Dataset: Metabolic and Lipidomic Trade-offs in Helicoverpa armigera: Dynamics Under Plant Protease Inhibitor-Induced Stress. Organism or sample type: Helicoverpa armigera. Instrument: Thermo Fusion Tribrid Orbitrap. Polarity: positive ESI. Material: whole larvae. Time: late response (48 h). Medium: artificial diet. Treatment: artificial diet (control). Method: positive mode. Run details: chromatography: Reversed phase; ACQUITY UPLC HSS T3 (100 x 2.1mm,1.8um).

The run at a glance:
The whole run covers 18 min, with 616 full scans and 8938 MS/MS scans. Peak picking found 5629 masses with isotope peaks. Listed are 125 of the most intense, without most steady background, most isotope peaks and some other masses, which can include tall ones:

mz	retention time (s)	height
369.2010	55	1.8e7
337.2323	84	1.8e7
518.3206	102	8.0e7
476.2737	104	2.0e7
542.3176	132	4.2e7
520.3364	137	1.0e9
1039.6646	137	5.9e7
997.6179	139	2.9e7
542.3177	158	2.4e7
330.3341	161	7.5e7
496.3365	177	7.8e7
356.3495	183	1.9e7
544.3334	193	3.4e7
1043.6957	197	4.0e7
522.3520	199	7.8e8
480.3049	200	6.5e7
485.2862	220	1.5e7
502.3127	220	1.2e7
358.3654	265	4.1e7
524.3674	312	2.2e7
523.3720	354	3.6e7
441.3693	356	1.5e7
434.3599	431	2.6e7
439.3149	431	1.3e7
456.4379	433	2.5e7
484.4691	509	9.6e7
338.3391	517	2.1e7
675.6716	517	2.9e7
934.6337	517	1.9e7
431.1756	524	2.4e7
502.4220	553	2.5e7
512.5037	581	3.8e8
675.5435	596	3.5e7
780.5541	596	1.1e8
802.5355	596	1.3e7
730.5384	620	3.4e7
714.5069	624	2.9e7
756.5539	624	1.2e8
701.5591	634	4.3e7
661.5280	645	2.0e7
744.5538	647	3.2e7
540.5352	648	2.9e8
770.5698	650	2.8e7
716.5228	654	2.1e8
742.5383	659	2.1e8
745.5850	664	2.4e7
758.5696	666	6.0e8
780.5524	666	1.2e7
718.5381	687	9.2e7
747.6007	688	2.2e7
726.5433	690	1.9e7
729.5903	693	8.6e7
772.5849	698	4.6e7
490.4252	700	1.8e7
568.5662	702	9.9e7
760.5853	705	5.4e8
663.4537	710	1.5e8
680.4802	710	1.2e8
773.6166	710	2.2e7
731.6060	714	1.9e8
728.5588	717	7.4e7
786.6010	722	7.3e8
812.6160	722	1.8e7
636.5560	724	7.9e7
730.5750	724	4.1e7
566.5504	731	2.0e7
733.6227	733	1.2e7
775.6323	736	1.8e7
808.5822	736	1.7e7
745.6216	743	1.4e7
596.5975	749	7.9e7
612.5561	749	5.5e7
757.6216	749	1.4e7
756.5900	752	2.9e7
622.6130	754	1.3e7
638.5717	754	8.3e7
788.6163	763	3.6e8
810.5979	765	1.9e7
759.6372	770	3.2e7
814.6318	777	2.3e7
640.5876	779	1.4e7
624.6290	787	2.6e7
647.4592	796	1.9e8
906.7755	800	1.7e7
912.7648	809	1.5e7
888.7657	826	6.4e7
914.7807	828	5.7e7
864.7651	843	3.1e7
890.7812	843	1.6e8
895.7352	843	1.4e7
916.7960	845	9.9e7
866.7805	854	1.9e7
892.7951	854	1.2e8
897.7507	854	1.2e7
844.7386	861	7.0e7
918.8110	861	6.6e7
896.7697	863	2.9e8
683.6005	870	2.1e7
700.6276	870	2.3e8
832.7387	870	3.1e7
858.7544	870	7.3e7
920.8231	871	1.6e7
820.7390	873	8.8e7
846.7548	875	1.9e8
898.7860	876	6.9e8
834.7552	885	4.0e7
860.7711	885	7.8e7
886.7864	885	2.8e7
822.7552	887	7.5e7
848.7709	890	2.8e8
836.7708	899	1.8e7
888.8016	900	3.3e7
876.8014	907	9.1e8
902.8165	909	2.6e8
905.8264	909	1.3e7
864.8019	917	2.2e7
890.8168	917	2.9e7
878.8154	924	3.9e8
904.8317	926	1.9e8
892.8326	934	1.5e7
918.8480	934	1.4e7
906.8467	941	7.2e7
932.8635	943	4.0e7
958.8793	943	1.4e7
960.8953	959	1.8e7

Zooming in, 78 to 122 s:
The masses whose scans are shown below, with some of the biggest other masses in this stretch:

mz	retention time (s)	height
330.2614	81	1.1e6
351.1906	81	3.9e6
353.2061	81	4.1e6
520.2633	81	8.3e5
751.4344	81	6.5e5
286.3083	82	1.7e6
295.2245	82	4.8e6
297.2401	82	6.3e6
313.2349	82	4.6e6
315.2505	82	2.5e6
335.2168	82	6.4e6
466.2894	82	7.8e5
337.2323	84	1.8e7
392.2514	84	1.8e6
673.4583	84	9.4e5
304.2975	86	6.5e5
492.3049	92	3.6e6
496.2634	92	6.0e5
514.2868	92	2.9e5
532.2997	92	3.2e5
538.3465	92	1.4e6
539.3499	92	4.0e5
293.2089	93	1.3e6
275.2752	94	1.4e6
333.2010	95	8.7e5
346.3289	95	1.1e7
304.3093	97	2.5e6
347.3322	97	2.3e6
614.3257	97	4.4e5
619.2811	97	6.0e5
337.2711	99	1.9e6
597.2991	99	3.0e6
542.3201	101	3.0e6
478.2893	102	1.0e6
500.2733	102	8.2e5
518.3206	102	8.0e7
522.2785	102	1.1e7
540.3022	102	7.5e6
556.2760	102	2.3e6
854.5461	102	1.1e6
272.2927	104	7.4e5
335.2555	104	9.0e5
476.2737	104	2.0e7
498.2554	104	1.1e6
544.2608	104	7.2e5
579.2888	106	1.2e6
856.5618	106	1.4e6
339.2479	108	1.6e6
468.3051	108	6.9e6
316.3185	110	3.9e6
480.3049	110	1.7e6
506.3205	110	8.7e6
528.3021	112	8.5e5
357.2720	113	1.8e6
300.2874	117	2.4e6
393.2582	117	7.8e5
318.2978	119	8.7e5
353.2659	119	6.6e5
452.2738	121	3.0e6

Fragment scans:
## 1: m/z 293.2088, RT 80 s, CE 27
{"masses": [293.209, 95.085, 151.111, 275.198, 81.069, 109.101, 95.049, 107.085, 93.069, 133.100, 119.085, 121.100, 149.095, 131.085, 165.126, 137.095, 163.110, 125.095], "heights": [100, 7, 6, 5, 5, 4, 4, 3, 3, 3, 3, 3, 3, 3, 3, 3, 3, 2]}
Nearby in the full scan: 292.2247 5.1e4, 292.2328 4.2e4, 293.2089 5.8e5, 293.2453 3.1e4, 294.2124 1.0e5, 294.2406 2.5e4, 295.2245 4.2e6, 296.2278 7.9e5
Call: Ion formula C18H29O3+; adduct and structure open. Likely class: Fatty Acyls.
Peaks: 81.069 C6H9+; 93.069 C7H9+; 95.049 C6H7O+; 95.085 C7H11+; 107.085 C8H11+; 109.101 C8H13+; 119.085 C9H11+; 121.100 C9H13+; 125.095 C8H13O+; 131.085 C10H11+; 133.100 C10H13+; 137.095 C9H13O+; 149.095 C10H13O+; 151.111 C10H15O+; 163.110 C11H15O+; 165.126 C11H17O+; 275.198 C18H27O2+; 293.209 precursor

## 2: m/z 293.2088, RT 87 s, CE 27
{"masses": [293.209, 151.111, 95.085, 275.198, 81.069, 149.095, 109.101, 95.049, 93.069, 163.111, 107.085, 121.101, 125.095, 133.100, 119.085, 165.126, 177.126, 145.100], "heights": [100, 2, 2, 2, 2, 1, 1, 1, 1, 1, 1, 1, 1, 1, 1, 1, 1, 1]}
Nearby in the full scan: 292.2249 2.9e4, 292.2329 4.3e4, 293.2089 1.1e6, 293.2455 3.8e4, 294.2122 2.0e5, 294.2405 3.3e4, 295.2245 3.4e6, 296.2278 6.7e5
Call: Ion formula C18H29O3+; adduct and structure open.
Peaks: 81.069 C6H9+; 93.069 C7H9+; 95.049 C6H7O+; 95.085 C7H11+; 107.085 C8H11+; 109.101 C8H13+; 119.085 C9H11+; 121.101 C9H13+; 125.095 C8H13O+; 133.100 C10H13+; 145.100 C11H13+; 149.095 C10H13O+; 151.111 C10H15O+; 163.111 C11H15O+; 165.126 C11H17O+; 177.126 C12H17O+; 275.198 C18H27O2+; 293.209 precursor

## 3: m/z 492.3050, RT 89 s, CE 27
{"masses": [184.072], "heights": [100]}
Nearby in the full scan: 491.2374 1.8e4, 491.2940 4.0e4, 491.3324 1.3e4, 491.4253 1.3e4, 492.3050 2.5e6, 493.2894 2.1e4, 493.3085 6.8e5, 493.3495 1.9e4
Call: Likely the lipid LPC 16:2 (C24H46NO7P, [M+H]+). This ion alone may not settle the call.
Peaks: 184.072 C5H15NO4P+

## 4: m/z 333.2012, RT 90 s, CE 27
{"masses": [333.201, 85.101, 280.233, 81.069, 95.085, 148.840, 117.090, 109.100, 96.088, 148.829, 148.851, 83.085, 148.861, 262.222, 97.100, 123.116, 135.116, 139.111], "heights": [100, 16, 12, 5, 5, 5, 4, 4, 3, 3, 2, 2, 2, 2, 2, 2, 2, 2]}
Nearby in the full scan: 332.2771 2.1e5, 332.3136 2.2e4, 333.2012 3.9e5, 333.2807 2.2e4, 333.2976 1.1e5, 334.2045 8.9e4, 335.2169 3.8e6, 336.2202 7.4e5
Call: Fragments with one fitting formula: 123.116 C9H15+, 109.100 C8H13+, 97.100 C7H13+, 95.085 C7H11+, 85.101 C6H13+, 83.085 C6H11+, 81.069 C6H9+.

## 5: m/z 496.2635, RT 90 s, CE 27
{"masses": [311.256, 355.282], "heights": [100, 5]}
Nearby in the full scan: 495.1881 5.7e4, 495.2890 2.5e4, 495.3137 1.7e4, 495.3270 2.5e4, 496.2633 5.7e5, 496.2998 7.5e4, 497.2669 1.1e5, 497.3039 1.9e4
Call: Ion formula C22H43NO9P+; adduct and structure open. Likely class: Glycerophospholipids. A better scan would help confirm this.
Peaks: 311.256 C19H35O3+; 355.282 C21H39O4+

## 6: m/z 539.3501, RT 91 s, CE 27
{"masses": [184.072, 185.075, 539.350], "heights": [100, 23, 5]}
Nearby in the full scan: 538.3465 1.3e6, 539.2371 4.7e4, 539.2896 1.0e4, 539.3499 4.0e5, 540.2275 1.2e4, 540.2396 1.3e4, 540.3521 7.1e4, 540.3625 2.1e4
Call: Tentatively the lipid PC 18:0 (C26H52NO8P, [M+H]+). The selected precursor is its M+1 isotope peak.

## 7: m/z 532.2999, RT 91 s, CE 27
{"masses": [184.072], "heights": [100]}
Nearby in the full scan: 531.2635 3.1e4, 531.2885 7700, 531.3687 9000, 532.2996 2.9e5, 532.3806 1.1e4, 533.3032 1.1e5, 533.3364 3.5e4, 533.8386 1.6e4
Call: Ion formula probably C24H48NNaO8P+. This ion alone may not settle the call.

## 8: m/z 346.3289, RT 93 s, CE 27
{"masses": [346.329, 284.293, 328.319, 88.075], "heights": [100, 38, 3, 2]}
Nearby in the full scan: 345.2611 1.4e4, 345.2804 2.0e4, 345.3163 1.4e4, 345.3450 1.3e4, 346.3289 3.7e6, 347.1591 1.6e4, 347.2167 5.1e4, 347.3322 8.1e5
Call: Tentatively 2-[2-(2-hydroxyethoxy)ethyl-tetradecylamino]ethanol, CCCCCCCCCCCCCCN(CCO)CCOCCO or a related isomer (C20H43NO3, [M+H]+). Likely class: Organonitrogen compounds.
Peaks: 88.075 C4H10NO+; 284.293 C18H38NO+; 328.319 C20H42NO2+; 346.329 precursor

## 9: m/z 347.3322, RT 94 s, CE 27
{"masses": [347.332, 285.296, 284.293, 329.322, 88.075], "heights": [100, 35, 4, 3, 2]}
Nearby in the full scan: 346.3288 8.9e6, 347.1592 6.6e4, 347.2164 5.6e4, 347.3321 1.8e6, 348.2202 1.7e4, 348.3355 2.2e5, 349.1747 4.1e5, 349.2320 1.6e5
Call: Ion formula probably C20H44NO3+. The selected precursor is its M+1 isotope peak.

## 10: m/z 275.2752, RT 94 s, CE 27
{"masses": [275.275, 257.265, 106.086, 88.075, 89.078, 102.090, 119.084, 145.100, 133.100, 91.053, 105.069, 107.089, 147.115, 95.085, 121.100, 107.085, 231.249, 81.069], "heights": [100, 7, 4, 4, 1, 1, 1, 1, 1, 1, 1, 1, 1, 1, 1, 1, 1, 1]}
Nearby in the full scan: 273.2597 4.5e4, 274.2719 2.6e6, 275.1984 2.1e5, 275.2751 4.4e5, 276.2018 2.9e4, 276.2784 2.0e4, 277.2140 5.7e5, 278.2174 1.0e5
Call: No annotation.

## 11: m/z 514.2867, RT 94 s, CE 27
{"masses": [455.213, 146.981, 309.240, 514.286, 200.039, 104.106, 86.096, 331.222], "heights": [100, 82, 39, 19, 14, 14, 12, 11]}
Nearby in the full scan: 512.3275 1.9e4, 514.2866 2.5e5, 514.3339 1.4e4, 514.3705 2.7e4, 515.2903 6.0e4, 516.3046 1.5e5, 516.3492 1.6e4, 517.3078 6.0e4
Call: Elutes with scan 3, and together they fit one molecule, C24H46NO7P, as [M+H]+ there and [M+Na]+ here. [M+Na]+ of LPC 16:2, C24H46NO7P.
Peaks: 86.096 C5H12N+; 104.106 C5H14NO+; 146.981 C2H5NaO4P+; 455.213 C21H37NaO7P+; 514.286 precursor

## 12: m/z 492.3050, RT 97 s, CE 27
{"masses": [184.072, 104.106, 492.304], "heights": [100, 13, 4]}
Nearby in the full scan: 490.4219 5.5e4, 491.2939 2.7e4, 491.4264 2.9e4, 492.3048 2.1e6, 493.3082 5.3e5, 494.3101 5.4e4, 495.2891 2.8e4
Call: Tentatively the lipid LPC 16:2 (C24H46NO7P, [M+H]+). A better scan would help confirm this.
Peaks: 104.106 C5H14NO+; 184.072 C5H15NO4P+; 492.304 precursor

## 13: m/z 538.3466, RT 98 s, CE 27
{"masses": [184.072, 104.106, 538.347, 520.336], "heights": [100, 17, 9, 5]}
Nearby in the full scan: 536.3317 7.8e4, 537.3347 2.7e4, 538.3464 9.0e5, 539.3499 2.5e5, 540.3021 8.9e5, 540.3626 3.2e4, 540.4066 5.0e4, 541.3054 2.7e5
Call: Likely formula C26H52NO8P ([M+H]+, ion C26H53NO8P+). Likely class: Glycerophospholipids.
Peaks: 104.106 C5H14NO+; 184.072 C5H15NO4P+; 520.336 C26H51NO7P+; 538.347 precursor

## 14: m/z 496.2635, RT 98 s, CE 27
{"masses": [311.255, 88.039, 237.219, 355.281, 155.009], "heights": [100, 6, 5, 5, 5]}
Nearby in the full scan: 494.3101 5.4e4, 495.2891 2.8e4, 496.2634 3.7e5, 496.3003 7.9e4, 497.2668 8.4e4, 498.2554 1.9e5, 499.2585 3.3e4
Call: Ion formula C22H43NO9P+; adduct and structure open. Likely class: Glycerophospholipids.
Peaks: 88.039 C3H6NO2+; 155.009 C3H8O5P+; 237.219 C16H29O+; 311.255 C19H35O3+; 355.281 C21H39O4+

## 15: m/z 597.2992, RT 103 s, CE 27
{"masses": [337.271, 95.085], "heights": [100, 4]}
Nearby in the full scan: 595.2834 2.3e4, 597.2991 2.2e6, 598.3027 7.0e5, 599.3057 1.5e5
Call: Likely the lipid LPI 18:2 (C27H49O12P, [M+H]+).
Peaks: 95.085 C7H11+; 337.271 C21H37O3+

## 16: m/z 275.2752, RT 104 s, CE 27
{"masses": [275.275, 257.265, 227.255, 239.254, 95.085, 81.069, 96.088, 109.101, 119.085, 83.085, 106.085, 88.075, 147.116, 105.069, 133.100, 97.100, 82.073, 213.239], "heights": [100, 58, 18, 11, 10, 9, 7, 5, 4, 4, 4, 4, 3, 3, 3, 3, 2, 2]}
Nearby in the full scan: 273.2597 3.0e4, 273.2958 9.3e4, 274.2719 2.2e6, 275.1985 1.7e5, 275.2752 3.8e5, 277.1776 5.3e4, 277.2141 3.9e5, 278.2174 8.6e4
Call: Losses from the precursor: H2O to 257.265, 2 H2O to 239.254. Fragments with one fitting formula: 95.085 C7H11+, 81.069 C6H9+.

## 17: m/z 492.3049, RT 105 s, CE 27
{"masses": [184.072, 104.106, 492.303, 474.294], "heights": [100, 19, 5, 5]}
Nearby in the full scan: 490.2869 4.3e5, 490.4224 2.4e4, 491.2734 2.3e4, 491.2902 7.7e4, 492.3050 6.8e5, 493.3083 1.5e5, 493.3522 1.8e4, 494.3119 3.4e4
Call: Tentatively the lipid LPC 16:2 (C24H46NO7P, [M+H]+). A better scan would help confirm this.
Peaks: 104.106 C5H14NO+; 184.072 C5H15NO4P+; 474.294 C24H45NO6P+; 492.303 precursor

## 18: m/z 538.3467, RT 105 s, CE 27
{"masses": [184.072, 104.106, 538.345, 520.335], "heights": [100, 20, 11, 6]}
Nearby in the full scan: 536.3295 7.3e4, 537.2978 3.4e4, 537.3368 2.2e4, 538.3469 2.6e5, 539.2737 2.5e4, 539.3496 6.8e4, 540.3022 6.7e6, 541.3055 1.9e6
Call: Likely formula C26H52NO8P ([M+H]+, ion C26H53NO8P+). Likely class: Glycerophospholipids.
Peaks: 104.106 C5H14NO+; 184.072 C5H15NO4P+; 520.335 C26H51NO7P+; 538.345 precursor

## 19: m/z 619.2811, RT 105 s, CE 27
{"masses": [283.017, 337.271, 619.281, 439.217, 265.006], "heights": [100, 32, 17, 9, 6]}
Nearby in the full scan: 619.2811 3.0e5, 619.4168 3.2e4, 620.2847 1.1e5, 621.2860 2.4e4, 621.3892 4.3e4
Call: Comes out with scan 15, and together they fit one molecule, C27H49O12P, as [M+H]+ there and [M+Na]+ here. Likely the lipid LPI 18:2 (C27H49O12P, [M+Na]+).
Peaks: 265.006 C6H11NaO8P+; 283.017 C6H13NaO9P+; 439.217 C21H37NaO6P+; 619.281 precursor

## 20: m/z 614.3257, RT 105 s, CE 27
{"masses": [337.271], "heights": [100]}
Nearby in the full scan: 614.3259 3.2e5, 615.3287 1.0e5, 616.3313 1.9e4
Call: Comes out with scan 15, and together they fit one molecule, C27H49O12P, as [M+H]+ there and [M+NH4]+ here. Likely the lipid LPI 18:2 (C27H49O12P, [M+NH4]+). This ion alone may not settle the call.
Peaks: 337.271 C21H37O3+

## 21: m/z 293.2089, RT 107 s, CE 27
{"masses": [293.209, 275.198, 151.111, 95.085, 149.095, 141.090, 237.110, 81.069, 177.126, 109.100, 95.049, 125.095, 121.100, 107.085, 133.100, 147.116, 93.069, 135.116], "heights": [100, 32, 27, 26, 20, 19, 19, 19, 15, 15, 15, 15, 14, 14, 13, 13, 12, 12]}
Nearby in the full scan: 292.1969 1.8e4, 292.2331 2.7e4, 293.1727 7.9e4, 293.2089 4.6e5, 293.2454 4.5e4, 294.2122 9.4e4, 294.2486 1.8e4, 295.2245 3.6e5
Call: Ion formula C18H29O3+; adduct and structure open. Likely class: Fatty Acyls.
Peaks: 81.069 C6H9+; 93.069 C7H9+; 95.049 C6H7O+; 95.085 C7H11+; 107.085 C8H11+; 109.100 C8H13+; 121.100 C9H13+; 125.095 C8H13O+; 133.100 C10H13+; 135.116 C10H15+; 141.090 C8H13O2+; 147.116 C11H15+; 149.095 C10H13O+; 151.111 C10H15O+; 177.126 C12H17O+; 275.198 C18H27O2+; 293.209 precursor

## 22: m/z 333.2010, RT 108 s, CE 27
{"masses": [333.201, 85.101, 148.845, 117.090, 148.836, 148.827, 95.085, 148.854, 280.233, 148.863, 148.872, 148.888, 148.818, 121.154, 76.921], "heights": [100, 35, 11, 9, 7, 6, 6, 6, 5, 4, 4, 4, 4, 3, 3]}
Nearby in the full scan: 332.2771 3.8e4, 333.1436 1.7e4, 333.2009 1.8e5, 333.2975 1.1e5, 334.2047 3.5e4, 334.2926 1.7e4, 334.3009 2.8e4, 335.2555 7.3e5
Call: Fragments with one fitting formula: 95.085 C7H11+, 85.101 C6H13+.

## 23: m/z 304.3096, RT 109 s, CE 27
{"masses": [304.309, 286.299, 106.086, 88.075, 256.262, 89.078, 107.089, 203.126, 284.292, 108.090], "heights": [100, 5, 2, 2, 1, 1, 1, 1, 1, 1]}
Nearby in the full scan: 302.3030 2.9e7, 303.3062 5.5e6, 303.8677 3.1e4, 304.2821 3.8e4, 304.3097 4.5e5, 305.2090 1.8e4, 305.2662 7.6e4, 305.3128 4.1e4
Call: Losses from the precursor: H2O to 286.299. Fragments with one fitting formula: 88.075 C4H10NO+.

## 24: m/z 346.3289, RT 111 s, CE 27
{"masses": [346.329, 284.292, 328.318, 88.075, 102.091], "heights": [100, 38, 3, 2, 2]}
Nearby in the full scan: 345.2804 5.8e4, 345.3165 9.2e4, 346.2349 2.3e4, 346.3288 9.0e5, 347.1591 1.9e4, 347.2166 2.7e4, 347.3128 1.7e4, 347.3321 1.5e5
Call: Tentatively 2-[2-(2-hydroxyethoxy)ethyl-tetradecylamino]ethanol, CCCCCCCCCCCCCCN(CCO)CCOCCO or a related isomer (C20H43NO3, [M+H]+). Likely class: Organonitrogen compounds.
Peaks: 88.075 C4H10NO+; 102.091 C5H12NO+; 284.292 C18H38NO+; 328.318 C20H42NO2+; 346.329 precursor

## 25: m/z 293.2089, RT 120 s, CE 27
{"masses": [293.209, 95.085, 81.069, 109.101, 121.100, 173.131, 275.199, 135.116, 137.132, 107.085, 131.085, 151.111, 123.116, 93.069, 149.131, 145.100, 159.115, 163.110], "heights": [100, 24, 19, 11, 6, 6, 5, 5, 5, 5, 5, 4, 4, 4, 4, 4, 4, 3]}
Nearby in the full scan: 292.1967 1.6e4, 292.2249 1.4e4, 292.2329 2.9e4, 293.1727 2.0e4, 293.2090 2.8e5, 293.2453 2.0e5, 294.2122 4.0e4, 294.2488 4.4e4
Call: Ion formula C18H29O3+; adduct and structure open. Likely class: Fatty Acyls.
Peaks: 81.069 C6H9+; 93.069 C7H9+; 95.085 C7H11+; 107.085 C8H11+; 109.101 C8H13+; 121.100 C9H13+; 123.116 C9H15+; 131.085 C10H11+; 135.116 C10H15+; 137.132 C10H17+; 145.100 C11H13+; 149.131 C11H17+; 151.111 C10H15O+; 159.115 C12H15+; 163.110 C11H15O+; 173.131 C13H17+; 275.199 C18H27O2+; 293.209 precursor

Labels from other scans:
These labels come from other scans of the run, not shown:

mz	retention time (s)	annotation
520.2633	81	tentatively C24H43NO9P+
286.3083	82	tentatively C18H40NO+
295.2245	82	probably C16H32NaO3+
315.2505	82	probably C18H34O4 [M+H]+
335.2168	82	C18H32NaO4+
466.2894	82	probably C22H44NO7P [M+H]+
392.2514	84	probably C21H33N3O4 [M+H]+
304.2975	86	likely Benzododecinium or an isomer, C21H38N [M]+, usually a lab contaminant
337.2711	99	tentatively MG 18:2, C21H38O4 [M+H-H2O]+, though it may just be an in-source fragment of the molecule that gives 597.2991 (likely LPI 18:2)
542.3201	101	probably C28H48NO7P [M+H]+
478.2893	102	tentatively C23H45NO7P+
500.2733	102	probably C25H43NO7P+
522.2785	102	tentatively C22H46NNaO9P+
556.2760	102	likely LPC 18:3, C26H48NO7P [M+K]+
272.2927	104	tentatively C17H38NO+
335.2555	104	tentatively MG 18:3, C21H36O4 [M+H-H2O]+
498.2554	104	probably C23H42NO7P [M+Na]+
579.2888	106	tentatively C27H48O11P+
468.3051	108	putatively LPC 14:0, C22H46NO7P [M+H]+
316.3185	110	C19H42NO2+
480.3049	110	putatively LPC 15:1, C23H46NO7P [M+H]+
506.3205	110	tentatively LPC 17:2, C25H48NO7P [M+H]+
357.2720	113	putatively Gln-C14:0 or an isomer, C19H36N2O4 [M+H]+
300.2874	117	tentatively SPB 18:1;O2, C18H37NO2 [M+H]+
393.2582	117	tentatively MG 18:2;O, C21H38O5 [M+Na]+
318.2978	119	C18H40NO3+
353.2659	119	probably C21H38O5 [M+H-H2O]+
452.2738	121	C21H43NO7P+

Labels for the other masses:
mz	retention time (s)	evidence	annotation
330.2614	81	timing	probably [M+NH4]+ of the molecule that gives 335.2168 (C18H32O4)
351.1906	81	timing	probably [M+K]+ of the molecule that gives 335.2168 (C18H32O4)
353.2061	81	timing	probably [M+K]+ of the molecule that gives 315.2505 (C18H34O4)
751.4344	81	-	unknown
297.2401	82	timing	probably [M+H-H2O]+ of the molecule that gives 315.2505 (C18H34O4)
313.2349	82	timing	probably [M+H]+ of the molecule that gives 335.2168 (C18H32O4)
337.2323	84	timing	probably [M+Na]+ of the molecule that gives 315.2505 (C18H34O4)
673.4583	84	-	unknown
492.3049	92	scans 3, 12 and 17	likely LPC 16:2, C24H46NO7P [M+H]+
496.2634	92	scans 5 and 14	probably C22H43NO9P+
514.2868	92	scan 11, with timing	probably [M+Na]+ of the molecule that gives 492.3049 (likely LPC 16:2)
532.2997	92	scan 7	tentatively C24H48NNaO8P+
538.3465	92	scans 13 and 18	probably C26H52NO8P [M+H]+
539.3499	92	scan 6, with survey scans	probably an isotope peak of 538.3465
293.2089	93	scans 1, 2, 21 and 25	C18H29O3+
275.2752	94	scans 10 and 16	unknown
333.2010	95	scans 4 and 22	unknown
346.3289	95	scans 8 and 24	tentatively 2-[2-(2-hydroxyethoxy)ethyl-tetradecylamino]ethanol or an isomer, C20H43NO3 [M+H]+, usually a lab contaminant
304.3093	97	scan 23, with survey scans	probably an isotope peak of 302.3031
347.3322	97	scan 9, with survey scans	probably an isotope peak of 346.3289
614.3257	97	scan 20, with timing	probably [M+NH4]+ of the molecule that gives 597.2991 (likely LPI 18:2)
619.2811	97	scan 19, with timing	probably [M+Na]+ of the molecule that gives 597.2991 (likely LPI 18:2)
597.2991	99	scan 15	likely LPI 18:2, C27H49O12P [M+H]+
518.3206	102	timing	probably [M+H]+ of the molecule that gives 556.2760 (likely LPC 18:3)
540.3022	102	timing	probably [M+Na]+ of the molecule that gives 556.2760 (likely LPC 18:3)
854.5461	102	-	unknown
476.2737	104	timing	probably [M+H]+ of the molecule that gives 498.2554 (C23H42NO7P)
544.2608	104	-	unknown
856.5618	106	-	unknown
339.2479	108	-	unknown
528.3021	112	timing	probably [M+Na]+ of the molecule that gives 506.3205 (tentatively LPC 17:2)

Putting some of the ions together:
- At 82 s, 4 masses probably come from one molecule, C18H34O4: 315.2505 [M+H]+, 337.2323 [M+Na]+, 353.2061 [M+K]+ and 297.2401 [M+H-H2O]+.
- At 82 s, 4 masses probably come from one molecule, C18H32O4: 335.2168 [M+Na]+, 313.2349 [M+H]+, 330.2614 [M+NH4]+ and 351.1906 [M+K]+.
- At 92 s, 2 masses probably come from one molecule, likely LPC 16:2 (C24H46NO7P): 492.3049 [M+H]+ and 514.2868 [M+Na]+.
- At 99 s, 3 masses probably come from one molecule, likely LPI 18:2 (C27H49O12P): 597.2991 [M+H]+, 619.2811 [M+Na]+ and 614.3257 [M+NH4]+.
- At 102 s, 3 masses probably come from one molecule, likely LPC 18:3 (C26H48NO7P): 556.2760 [M+K]+, 518.3206 [M+H]+ and 540.3022 [M+Na]+.
- At 104 s, 2 masses probably come from one molecule, C23H42NO7P: 498.2554 [M+Na]+ and 476.2737 [M+H]+.
- At 110 s, 2 masses probably come from one molecule, tentatively LPC 17:2 (C25H48NO7P): 506.3205 [M+H]+ and 528.3021 [M+Na]+.